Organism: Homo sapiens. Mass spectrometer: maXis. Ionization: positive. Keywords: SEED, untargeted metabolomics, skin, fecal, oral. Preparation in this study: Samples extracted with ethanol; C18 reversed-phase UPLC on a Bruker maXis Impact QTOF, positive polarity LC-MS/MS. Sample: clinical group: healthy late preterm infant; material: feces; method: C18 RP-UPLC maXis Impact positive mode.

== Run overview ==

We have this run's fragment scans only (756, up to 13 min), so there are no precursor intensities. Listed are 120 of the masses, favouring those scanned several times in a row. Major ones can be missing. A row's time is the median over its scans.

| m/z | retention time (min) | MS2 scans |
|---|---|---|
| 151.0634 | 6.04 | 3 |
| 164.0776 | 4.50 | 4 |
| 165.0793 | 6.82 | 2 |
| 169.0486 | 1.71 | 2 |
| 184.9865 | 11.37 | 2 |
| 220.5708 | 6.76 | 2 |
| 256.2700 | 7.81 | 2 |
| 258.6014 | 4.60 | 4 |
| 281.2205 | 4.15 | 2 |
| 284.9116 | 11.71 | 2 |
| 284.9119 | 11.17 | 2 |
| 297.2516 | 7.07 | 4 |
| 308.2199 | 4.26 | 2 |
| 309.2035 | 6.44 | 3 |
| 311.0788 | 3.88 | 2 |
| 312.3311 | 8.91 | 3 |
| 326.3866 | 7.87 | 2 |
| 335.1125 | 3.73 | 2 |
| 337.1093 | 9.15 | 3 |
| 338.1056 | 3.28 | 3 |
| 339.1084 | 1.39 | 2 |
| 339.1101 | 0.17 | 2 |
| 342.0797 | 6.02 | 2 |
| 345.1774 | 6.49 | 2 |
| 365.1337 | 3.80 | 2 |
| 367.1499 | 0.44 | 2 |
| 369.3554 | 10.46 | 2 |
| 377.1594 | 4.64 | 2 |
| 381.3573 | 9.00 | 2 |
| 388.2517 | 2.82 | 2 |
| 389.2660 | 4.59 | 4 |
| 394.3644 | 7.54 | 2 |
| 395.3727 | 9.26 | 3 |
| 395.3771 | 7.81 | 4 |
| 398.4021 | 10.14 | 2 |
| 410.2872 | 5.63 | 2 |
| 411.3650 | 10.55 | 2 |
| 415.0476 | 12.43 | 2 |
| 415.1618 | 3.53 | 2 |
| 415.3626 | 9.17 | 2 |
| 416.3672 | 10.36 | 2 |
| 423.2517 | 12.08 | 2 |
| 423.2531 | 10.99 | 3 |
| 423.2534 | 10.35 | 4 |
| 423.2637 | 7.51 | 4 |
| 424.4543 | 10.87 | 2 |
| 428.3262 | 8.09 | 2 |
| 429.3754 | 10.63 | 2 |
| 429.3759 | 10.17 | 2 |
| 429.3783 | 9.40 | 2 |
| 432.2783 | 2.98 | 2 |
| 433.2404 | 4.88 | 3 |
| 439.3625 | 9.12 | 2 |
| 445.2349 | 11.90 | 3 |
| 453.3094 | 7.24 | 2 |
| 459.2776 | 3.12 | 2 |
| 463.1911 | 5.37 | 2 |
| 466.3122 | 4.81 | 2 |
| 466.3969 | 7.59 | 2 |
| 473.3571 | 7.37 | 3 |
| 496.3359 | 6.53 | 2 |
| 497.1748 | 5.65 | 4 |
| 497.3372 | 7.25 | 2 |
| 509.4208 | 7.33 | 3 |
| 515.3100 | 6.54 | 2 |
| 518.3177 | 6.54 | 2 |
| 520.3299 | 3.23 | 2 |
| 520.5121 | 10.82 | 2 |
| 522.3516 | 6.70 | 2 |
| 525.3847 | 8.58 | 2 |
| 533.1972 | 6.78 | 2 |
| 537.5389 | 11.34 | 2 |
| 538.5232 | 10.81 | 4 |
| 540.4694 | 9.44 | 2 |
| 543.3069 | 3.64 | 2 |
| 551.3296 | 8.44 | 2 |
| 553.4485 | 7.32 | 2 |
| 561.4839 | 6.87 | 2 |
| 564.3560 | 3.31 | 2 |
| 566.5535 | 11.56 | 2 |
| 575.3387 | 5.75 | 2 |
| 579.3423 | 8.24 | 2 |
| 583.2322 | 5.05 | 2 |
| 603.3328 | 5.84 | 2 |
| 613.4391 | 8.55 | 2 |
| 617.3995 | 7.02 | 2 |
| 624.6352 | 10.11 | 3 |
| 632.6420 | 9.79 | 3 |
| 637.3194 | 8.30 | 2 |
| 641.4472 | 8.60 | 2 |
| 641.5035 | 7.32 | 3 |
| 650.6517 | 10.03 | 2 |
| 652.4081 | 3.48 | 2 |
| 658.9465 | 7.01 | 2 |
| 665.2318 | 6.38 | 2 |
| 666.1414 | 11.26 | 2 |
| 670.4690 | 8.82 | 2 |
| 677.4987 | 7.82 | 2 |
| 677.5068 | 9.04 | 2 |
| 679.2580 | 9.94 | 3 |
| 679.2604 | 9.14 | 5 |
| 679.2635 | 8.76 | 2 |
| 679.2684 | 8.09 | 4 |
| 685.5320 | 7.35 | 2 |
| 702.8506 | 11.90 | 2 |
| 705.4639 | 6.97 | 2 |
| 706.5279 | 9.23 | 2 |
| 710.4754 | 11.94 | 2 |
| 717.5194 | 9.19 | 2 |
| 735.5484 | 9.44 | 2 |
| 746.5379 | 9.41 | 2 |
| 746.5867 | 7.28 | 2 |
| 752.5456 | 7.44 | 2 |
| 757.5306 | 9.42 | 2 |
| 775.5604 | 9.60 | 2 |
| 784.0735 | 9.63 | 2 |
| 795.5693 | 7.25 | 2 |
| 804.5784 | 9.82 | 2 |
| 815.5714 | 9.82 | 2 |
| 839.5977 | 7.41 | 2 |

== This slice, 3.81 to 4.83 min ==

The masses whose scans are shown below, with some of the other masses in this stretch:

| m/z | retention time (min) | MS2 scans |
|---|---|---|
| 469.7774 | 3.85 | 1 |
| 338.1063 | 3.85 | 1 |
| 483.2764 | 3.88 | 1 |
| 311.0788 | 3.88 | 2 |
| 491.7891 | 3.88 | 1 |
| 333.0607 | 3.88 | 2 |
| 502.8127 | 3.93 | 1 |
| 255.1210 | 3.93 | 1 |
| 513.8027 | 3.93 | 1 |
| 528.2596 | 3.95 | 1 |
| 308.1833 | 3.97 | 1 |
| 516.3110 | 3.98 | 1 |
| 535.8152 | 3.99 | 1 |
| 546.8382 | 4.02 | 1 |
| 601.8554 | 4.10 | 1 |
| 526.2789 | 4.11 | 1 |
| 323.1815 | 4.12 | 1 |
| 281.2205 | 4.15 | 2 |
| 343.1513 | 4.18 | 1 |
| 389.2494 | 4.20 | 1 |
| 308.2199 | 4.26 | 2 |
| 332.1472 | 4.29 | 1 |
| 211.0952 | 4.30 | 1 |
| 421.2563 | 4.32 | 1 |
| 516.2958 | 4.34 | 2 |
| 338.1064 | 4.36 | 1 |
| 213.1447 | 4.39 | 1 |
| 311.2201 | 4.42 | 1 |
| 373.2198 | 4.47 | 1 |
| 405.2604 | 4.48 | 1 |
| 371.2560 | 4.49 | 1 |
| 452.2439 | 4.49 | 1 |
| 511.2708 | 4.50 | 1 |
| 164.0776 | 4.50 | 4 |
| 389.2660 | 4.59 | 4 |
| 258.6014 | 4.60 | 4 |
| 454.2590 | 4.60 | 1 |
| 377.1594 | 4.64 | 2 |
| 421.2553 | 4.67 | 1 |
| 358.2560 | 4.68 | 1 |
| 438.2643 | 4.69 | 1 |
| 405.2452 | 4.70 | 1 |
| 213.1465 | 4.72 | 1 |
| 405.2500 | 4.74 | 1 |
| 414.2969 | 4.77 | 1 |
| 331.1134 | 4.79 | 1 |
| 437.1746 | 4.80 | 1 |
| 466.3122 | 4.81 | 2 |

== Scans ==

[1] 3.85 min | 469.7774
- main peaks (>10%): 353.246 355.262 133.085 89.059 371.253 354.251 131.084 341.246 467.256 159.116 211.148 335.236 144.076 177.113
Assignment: Small ions: 159.116 C12H15+, 89.059 C4H9O2+. Possible markers: 89.059 (polyethylene glycol unit). Formula: undetermined. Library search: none.

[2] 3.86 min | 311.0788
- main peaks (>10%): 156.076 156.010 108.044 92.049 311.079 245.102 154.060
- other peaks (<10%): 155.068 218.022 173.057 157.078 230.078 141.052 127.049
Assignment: [M+H]+ of C12H14N4O4S, probably Sulfadimethoxine, COc1cc(NS(=O)(=O)c2ccc(N)cc2)nc(OC)n1. (p = 0.79).
Ranked candidates for C12H14N4O4S [M+H]+:
  0.79 Sulfadimethoxine, COc1cc(NS(=O)(=O)c2ccc(N)cc2)nc(OC)n1
  0.09 sulphamoprine, COc1cc(OC)nc(NS(=O)(=O)c2ccc(N)cc2)n1
  0.05 Sulfadoxine, COc1ncnc(NS(=O)(=O)c2ccc(N)cc2)c1OC
  0.07 other
Peak formulas, by exact mass:
  92.049 = C6H6N+
  108.044 = C6H6NO+
  154.060 = C6H8N3O2+
  156.010 = C6H6NO2S+
  156.076 = C6H10N3O2+
  218.022 = C6H8N3O4S+ (loss of C6H7N)
  245.102 = C12H13N4O2+ (loss of H2O2S)
  311.079 = C12H15N4O4S+ precursor

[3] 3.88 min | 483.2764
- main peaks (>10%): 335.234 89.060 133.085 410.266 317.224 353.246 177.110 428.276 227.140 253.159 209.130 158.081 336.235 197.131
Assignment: Small ions: 89.060 C4H9O2+. Possible markers: 89.060 (polyethylene glycol unit). Formula: undetermined. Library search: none.

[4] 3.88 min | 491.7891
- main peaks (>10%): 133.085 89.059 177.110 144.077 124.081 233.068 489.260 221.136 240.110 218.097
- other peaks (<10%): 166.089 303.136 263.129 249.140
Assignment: Small ions: 89.059 C4H9O2+. Possible markers: 89.059 (polyethylene glycol unit). Formula: undetermined. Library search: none.

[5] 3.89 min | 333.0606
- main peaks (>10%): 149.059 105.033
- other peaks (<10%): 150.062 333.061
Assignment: Elutes with scan 2, and the two masses fit one molecule, C12H14N4O4S, as [M+H]+ there and [M+Na]+ here. [M+Na]+ of C12H14N4O4S, probably Sulfadimethoxine, COc1cc(NS(=O)(=O)c2ccc(N)cc2)nc(OC)n1. (p = 0.74). Class: Benzene and substituted derivatives. Another ion of the same compound would help confirm this.
Peak formulas, by exact mass:
  105.033 = C7H5O+
  149.059 = C9H9O2+
  333.061 = C12H14N4NaO4S+ precursor

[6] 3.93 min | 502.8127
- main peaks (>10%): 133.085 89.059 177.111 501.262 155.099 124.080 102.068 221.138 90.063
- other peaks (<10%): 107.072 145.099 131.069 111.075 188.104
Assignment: Small ions: 89.059 C4H9O2+. Possible markers: 89.059 (polyethylene glycol unit). Formula: undetermined. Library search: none.

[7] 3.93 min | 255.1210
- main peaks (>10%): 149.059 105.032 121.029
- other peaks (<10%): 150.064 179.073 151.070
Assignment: [M+H]+ of C13H18O5, probably 2-[2-(2-hydroxyethoxy)ethoxy]ethyl benzoate, O=C(OCCOCCOCCO)c1ccccc1. (p = 0.79). Class: Benzene and substituted derivatives.
Ranked candidates for C13H18O5 [M+H]+:
  0.79 2-[2-(2-hydroxyethoxy)ethoxy]ethyl benzoate, O=C(OCCOCCOCCO)c1ccccc1
  0.21 other
Peak formulas, by exact mass:
  105.032 = C7H5O+ benzoyl
  149.059 = C9H9O2+

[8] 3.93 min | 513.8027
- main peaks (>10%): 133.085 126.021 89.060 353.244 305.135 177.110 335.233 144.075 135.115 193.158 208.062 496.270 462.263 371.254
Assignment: Small ions: 144.075 C5H10N3O2+, 89.060 C4H9O2+. Possible markers: 89.060 (polyethylene glycol unit). Formula: undetermined. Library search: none.

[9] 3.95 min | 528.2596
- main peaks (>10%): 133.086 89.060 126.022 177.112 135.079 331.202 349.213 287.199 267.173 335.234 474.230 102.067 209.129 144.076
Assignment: Ion C26H42NO8S+, likely [M+H]+ of C26H41NO8S; structure open. (p = 0.71). Class: Steroids and steroid derivatives. A better scan would help confirm this.
Peak formulas, by exact mass:
  89.060 = C4H9O2+
  126.022 = C2H8NO3S+
  133.086 = C6H13O3+
  135.079 = C9H11O+
  177.112 = C8H17O4+
  267.173 = C19H23O+
  287.199 = C19H27O2+
  331.202 = C24H27O+
  335.234 = C24H31O+
  349.213 = C24H29O2+
  474.230 = C26H36NO5S+ (loss of 3 H2O)

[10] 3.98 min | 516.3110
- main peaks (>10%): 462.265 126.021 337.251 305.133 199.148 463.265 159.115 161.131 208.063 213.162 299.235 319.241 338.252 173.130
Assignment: Tentative composition C26H46NO9+. A better scan would help confirm this. (p = 0.66).
Peak formulas, by exact mass:
  159.115 = C12H15+
  161.131 = C12H17+
  173.130 = C13H17+
  199.148 = C15H19+
  213.162 = C16H21+
  319.241 = C24H31+
  337.251 = C24H33O+
  462.265 = C22H40NO9+ (loss of C4H6)

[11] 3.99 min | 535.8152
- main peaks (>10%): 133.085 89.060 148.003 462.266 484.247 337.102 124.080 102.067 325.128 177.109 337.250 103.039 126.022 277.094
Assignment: Small ions: 103.039 C4H7O3+, 89.060 C4H9O2+. Possible markers: 89.060 (polyethylene glycol unit). Formula: undetermined. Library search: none.

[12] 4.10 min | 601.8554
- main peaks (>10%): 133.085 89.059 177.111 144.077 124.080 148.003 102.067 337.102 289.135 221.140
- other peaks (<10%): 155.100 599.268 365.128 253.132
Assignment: Small ions: 89.059 C4H9O2+. Possible markers: 89.059 (polyethylene glycol unit). Formula: undetermined. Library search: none.

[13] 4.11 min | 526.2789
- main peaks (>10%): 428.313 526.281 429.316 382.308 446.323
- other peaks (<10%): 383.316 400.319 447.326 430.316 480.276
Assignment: Tentative composition C27H44NO7S+. (p = 0.53).
Peak formulas, by exact mass:
  382.308 = C26H40NO+
  400.319 = C26H42NO2+
  428.313 = C27H42NO3+ (loss of H2O4S)
  446.323 = C27H44NO4+ (loss of SO3)
  526.281 = C27H44NO7S+ precursor

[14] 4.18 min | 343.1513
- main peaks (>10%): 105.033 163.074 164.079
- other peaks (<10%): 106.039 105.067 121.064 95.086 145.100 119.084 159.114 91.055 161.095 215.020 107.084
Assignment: Tentatively Di(propylene glycol) dibenzoate, CC(COCC(C)OC(=O)c1ccccc1)OC(=O)c1ccccc1 (C20H22O5, [M+H]+). (p = 0.59). Class: Benzene and substituted derivatives.
Ranked candidates for C20H22O5 [M+H]+:
  0.59 Di(propylene glycol) dibenzoate, CC(COCC(C)OC(=O)c1ccccc1)OC(=O)c1ccccc1
  0.11 2-(2-benzoyloxypropoxy)propyl benzoate, CC(COC(=O)c1ccccc1)OCC(C)OC(=O)c1ccccc1
  0.10 3-(3-benzoyloxypropoxy)propyl benzoate, O=C(OCCCOCCCOC(=O)c1ccccc1)c1ccccc1
  0.09 2-(1-benzoyloxypropan-2-yloxy)propyl benzoate, CC(COC(=O)c1ccccc1)OC(C)COC(=O)c1ccccc1
  0.11 other
Peak formulas, by exact mass:
  95.086 = C7H11+
  105.033 = C7H5O+
  119.084 = C9H11+
  121.064 = C8H9O+
  145.100 = C11H13+
  163.074 = C10H11O2+

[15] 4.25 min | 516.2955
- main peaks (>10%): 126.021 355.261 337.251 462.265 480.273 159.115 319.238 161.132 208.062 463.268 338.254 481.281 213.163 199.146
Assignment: Ion C26H46NO7S+, likely [M+H]+ of C26H45NO7S; structure open. (p = 0.97).
Peak formulas, by exact mass:
  126.021 = C2H8NO3S+
  159.115 = C12H15+
  161.132 = C12H17+
  199.146 = C15H19+
  208.062 = C7H14NO4S+
  213.163 = C16H21+
  319.238 = C24H31+
  337.251 = C24H33O+
  355.261 = C24H35O2+
  462.265 = C26H40NO4S+ (loss of 3 H2O)
  480.273 = C26H42NO5S+ (loss of 2 H2O)
  481.281 = C26H43NO5S+•

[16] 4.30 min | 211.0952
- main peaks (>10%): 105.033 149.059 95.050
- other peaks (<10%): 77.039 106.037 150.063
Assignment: [M+H]+ of C11H14O4, probably 2-(2-Hydroxyethoxy)ethyl benzoate, O=C(OCCOCCO)c1ccccc1. (p = 0.74). Class: Benzene and substituted derivatives.
Ranked candidates for C11H14O4 [M+H]+:
  0.74 2-(2-Hydroxyethoxy)ethyl benzoate, O=C(OCCOCCO)c1ccccc1
  0.26 other
Peak formulas, by exact mass:
  77.039 = C6H5+ phenyl
  95.050 = C6H7O+
  105.033 = C7H5O+ benzoyl
  149.059 = C9H9O2+ (loss of C2H6O2)

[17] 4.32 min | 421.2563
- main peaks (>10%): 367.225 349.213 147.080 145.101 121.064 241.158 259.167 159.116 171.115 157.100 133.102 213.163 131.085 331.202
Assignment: Tentative composition C24H37O6+. (p = 0.50).
Peak formulas, by exact mass:
  121.064 = C8H9O+
  131.085 = C10H11+
  133.102 = C10H13+
  145.101 = C11H13+
  147.080 = C10H11O+
  157.100 = C12H13+
  159.116 = C12H15+
  171.115 = C13H15+
  213.163 = C16H21+
  241.158 = C17H21O+
  259.167 = C17H23O2+
  331.202 = C24H27O+
  349.213 = C24H29O2+
  367.225 = C24H31O3+ (loss of 3 H2O)

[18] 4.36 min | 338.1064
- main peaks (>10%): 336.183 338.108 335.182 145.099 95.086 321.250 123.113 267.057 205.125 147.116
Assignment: Tentative composition C18H18NaO5+. The selected precursor is its M+1 isotope peak.

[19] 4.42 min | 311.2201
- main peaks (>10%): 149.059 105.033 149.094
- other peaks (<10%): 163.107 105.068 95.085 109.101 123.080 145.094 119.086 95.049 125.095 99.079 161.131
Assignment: Tentative composition C18H31O4+. (p = 0.72).
Peak formulas, by exact mass:
  95.049 = C6H7O+
  95.085 = C7H11+
  99.079 = C6H11O+
  105.033 = C7H5O+
  109.101 = C8H13+
  119.086 = C9H11+
  123.080 = C8H11O+
  125.095 = C8H13O+
  149.059 = C9H9O2+
  161.131 = C12H17+

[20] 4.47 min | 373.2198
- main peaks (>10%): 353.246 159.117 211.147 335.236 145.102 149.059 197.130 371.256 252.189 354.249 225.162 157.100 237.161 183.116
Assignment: Tentative composition C19H33O7+. Another ion of the same compound would help confirm this. (p = 0.50).
Peak formulas, by exact mass:
  145.102 = C11H13+
  149.059 = C9H9O2+
  157.100 = C12H13+
  159.117 = C12H15+
  183.116 = C14H15+
  211.147 = C16H19+
  225.162 = C17H21+

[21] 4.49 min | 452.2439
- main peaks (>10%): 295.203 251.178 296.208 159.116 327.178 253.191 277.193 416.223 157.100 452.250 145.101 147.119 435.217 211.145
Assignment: Ion C24H38NO5S+, likely [M+H]+ of C24H37NO5S; structure open. (p = 0.73). Class: Steroids and steroid derivatives.
Peak formulas, by exact mass:
  145.101 = C11H13+
  147.119 = C8H19S+
  157.100 = C12H13+
  159.116 = C12H15+
  251.178 = C19H23+
  277.193 = C21H25+
  295.203 = C21H27O+
  327.178 = C21H27OS+
  416.223 = C24H34NO3S+ (loss of 2 H2O)
  435.217 = C24H35O5S+ (loss of NH3)

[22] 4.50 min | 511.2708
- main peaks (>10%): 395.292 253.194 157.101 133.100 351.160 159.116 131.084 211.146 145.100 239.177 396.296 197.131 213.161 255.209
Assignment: Ion C27H43O7S+, likely [M+H]+ of C27H42O7S; structure open. (p = 0.75).
Peak formulas, by exact mass:
  131.084 = C10H11+
  133.100 = C10H13+
  145.100 = C11H13+
  157.101 = C12H13+
  159.116 = C12H15+
  197.131 = C15H17+
  211.146 = C16H19+
  213.161 = C16H21+
  239.177 = C18H23+
  253.194 = C19H25+
  255.209 = C19H27+
  351.160 = C19H27O4S+

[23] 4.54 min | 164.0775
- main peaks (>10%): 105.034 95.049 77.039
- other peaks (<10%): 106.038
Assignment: Composition C10H11O2+; not identified further. The selected precursor is its M+1 isotope peak.

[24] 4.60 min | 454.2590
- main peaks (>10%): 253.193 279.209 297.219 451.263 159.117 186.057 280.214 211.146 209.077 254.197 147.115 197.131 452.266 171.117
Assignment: Ion C24H40NO5S+, likely [M+H]+ of C24H39NO5S; structure open. (p = 0.71). Class: Steroids and steroid derivatives.
Peak formulas, by exact mass:
  147.115 = C11H15+
  159.117 = C12H15+
  186.057 = C8H12NO2S+
  197.131 = C15H17+
  211.146 = C16H19+
  253.193 = C19H25+
  279.209 = C21H27+
  297.219 = C21H29O+

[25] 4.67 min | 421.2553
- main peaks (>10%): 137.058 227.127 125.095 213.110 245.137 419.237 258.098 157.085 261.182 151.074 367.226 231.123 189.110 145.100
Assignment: Mass differences fit 3 H2O to 367.226. Ranked ion formulas (unconfirmed): C24H37O6+, score 0.56. Top candidate: [M+H]+ of C24H36O6. If C24H37O6+: assigned product ions: 367.226 C24H31O3+, 261.182 C17H25O2+, 245.137 C12H21O5+, 231.123 C11H19O5+, 227.127 C12H19O4+, 213.110 C11H17O4+, 189.110 C9H17O4+, 157.085 C8H13O3+, 151.074 C9H11O2+, 145.100 C11H13+, 137.058 C8H9O2+, 125.095 C8H13O+. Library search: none.

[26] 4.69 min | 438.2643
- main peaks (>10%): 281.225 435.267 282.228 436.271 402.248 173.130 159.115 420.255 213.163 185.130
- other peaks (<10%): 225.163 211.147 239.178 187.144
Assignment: Ion C24H40NO4S+, likely [M+H]+ of C24H39NO4S; structure open. (p = 0.84).
Peak formulas, by exact mass:
  159.115 = C12H15+
  185.130 = C14H17+
  211.147 = C16H19+
  213.163 = C16H21+
  225.163 = C17H21+
  239.178 = C18H23+
  281.225 = C21H29+
  420.255 = C24H38NO3S+ (loss of H2O)

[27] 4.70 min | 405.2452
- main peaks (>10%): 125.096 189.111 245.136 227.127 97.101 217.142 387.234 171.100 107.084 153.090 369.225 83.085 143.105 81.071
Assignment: Tentative composition C20H37O8+.
Peak formulas, by exact mass:
  81.071 = C6H9+
  83.085 = C6H11+
  97.101 = C7H13+
  107.084 = C8H11+
  125.096 = C8H13O+
  143.105 = C8H15O2+
  153.090 = C9H13O2+
  171.100 = C9H15O3+
  189.111 = C9H17O4+
  217.142 = C11H21O4+
  227.127 = C12H19O4+
  245.136 = C12H21O5+
  369.225 = C20H33O6+ (loss of 2 H2O)
  387.234 = C20H35O7+ (loss of H2O)

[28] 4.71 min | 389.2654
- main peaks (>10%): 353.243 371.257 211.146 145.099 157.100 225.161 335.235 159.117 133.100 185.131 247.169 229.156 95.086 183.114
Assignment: Ion C24H37O4+, likely [M+H-2H2O]+ of C24H40O6; structure open. (p = 0.81). Class: Steroids and steroid derivatives.
Ranked candidates:
  0.11 3beta,7alpha,12alpha-Trihydroxychol-5-en-24-oic Acid, CC(CCC(=O)O)C1CCC2C3C(O)C=C4CC(O)CCC4(C)C3CC(O)C12C as [M+H-H2O]+
  0.05 CC(CCC(=O)O)C1CCC2C3C(O)C(O)C4CC(O)CCC4(C)C3CC(O)C12C as [M+H-2H2O]+
  0.04 CC(CCC(=O)O)C1CCC2C3C(=O)C(O)C4CC(O)CCC4(C)C3CCC12C as [M+H-H2O]+
  0.80 other
Peak formulas, by exact mass:
  95.086 = C7H11+
  133.100 = C10H13+
  145.099 = C11H13+
  157.100 = C12H13+
  159.117 = C12H15+
  185.131 = C14H17+
  211.146 = C16H19+
  225.161 = C17H21+
  229.156 = C16H21O+
  247.169 = C16H23O2+
  335.235 = C24H31O+ (loss of 3 H2O)
  353.243 = C24H33O2+ (loss of 2 H2O)
  371.257 = C24H35O3+ (loss of H2O)

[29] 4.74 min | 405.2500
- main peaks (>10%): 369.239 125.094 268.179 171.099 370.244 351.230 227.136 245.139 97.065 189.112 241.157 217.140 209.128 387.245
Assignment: Small ions: 97.065 C6H9O+. Formula: undetermined. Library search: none.

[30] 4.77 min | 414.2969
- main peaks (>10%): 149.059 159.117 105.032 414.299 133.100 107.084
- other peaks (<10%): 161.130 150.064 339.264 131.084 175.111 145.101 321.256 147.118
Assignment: Likely Glycoursodeoxycholic acid, CC(CCC(=O)NCC(=O)O)C1CCC2C3C(O)CC4CC(O)CCC4(C)C3CCC12C or a close isomer (C26H43NO5, [M+H-2H2O]+). (p = 0.73). Class: Steroids and steroid derivatives. A better scan would help confirm this.
Peak formulas, by exact mass:
  105.032 = C7H5O+
  131.084 = C10H11+
  133.100 = C10H13+
  145.101 = C11H13+
  149.059 = C9H9O2+
  159.117 = C12H15+
  175.111 = C12H15O+
  321.256 = C24H33+ (loss of C2H7NO3)
  339.264 = C24H35O+ (loss of C2H5NO2)
  414.299 = C26H40NO3+ precursor

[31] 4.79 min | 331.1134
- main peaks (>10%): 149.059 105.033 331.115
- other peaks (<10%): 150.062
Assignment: Ion C16H20NaO6+, likely [M+Na]+ of C16H20O6; structure open. (p = 0.83).
Ranked candidates for C16H20O6 [M+Na]+:
  0.09 2-[2-(2-prop-2-enoyloxyethoxy)ethoxy]ethyl benzoate, C=CC(=O)OCCOCCOCCOC(=O)c1ccccc1
  0.08 CCOC(=O)CC1(C2(c3ccccc3)OCCO2)OCCO1
  0.83 other
Peak formulas, by exact mass:
  105.033 = C7H5O+
  149.059 = C9H9O2+
  331.115 = C16H20NaO6+ precursor

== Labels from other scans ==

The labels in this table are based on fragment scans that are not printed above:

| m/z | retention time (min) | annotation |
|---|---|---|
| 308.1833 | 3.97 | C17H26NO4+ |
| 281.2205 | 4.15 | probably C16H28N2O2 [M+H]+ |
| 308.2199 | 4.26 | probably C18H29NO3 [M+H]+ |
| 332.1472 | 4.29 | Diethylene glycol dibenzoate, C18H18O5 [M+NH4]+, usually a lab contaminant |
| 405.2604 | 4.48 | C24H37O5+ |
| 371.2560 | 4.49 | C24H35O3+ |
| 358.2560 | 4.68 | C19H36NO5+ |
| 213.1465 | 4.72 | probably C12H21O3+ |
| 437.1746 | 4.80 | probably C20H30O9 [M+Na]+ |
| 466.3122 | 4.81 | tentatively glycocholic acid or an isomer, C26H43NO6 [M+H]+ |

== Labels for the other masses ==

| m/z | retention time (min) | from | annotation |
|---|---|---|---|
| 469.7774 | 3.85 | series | likely a PEG-type polymer or detergent, one of a series 44.026 Da apart in neutral mass |
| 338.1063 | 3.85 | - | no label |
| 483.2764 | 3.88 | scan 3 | no label |
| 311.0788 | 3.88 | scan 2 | likely Sulfadimethoxine, C12H14N4O4S [M+H]+, often an added standard |
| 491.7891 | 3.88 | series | likely a PEG-type polymer or detergent, one of a series 44.026 Da apart in neutral mass |
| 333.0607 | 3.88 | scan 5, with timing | probably [M+Na]+ of the molecule that gives 311.0788 (likely Sulfadimethoxine), often an added standard |
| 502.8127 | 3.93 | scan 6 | no label |
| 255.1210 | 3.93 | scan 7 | likely 2-[2-(2-hydroxyethoxy)ethoxy]ethyl benzoate, C13H18O5 [M+H]+, usually a lab contaminant |
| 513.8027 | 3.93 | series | likely a PEG-type polymer or detergent, one of a series 44.026 Da apart in neutral mass |
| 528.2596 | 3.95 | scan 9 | probably C26H41NO8S [M+H]+ |
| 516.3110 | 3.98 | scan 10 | tentatively C26H46NO9+ |
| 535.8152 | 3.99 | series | likely a PEG-type polymer or detergent, one of a series 44.026 Da apart in neutral mass |
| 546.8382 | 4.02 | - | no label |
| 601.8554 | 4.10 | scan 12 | no label |
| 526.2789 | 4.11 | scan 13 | tentatively C27H44NO7S+ |
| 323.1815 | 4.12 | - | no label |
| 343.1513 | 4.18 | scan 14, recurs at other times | tentatively Di(propylene glycol) dibenzoate, C20H22O5 [M+H]+, usually a lab contaminant (perhaps background, or a peak's tail) |
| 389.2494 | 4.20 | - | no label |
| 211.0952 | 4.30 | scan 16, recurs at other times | likely 2-(2-Hydroxyethoxy)ethyl benzoate, C11H14O4 [M+H]+, usually a lab contaminant (perhaps background, or a peak's tail) |
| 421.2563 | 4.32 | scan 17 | tentatively C24H37O6+ |
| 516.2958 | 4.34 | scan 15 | probably C26H45NO7S [M+H]+ |
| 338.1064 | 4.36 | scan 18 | perhaps an isotope peak of C18H18NaO5+ |
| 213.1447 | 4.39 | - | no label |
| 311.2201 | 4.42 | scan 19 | tentatively C18H31O4+ |
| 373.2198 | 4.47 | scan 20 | tentatively C19H33O7+ |
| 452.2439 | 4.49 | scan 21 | probably C24H37NO5S [M+H]+ |
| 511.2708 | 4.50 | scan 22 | probably C27H42O7S [M+H]+ |
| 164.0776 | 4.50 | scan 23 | perhaps an isotope peak of C10H11O2+ |
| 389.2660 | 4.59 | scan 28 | probably C24H40O6 [M+H-2H2O]+ |
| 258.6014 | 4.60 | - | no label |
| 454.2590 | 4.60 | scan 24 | probably C24H39NO5S [M+H]+ |
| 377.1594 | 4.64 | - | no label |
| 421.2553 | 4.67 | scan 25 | no label |
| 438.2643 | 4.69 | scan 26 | probably C24H39NO4S [M+H]+ |
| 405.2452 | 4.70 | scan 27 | tentatively C20H37O8+ |
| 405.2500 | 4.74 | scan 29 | no label |
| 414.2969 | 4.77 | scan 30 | likely Glycoursodeoxycholic acid or an isomer, C26H43NO5 [M+H-2H2O]+ |
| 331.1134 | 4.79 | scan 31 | probably C16H20O6 [M+Na]+ |

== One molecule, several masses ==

- At 3.88 min, 2 masses probably come from one molecule, likely Sulfadimethoxine (C12H14N4O4S), often an added standard: 311.0788 [M+H]+ and 333.0607 [M+Na]+.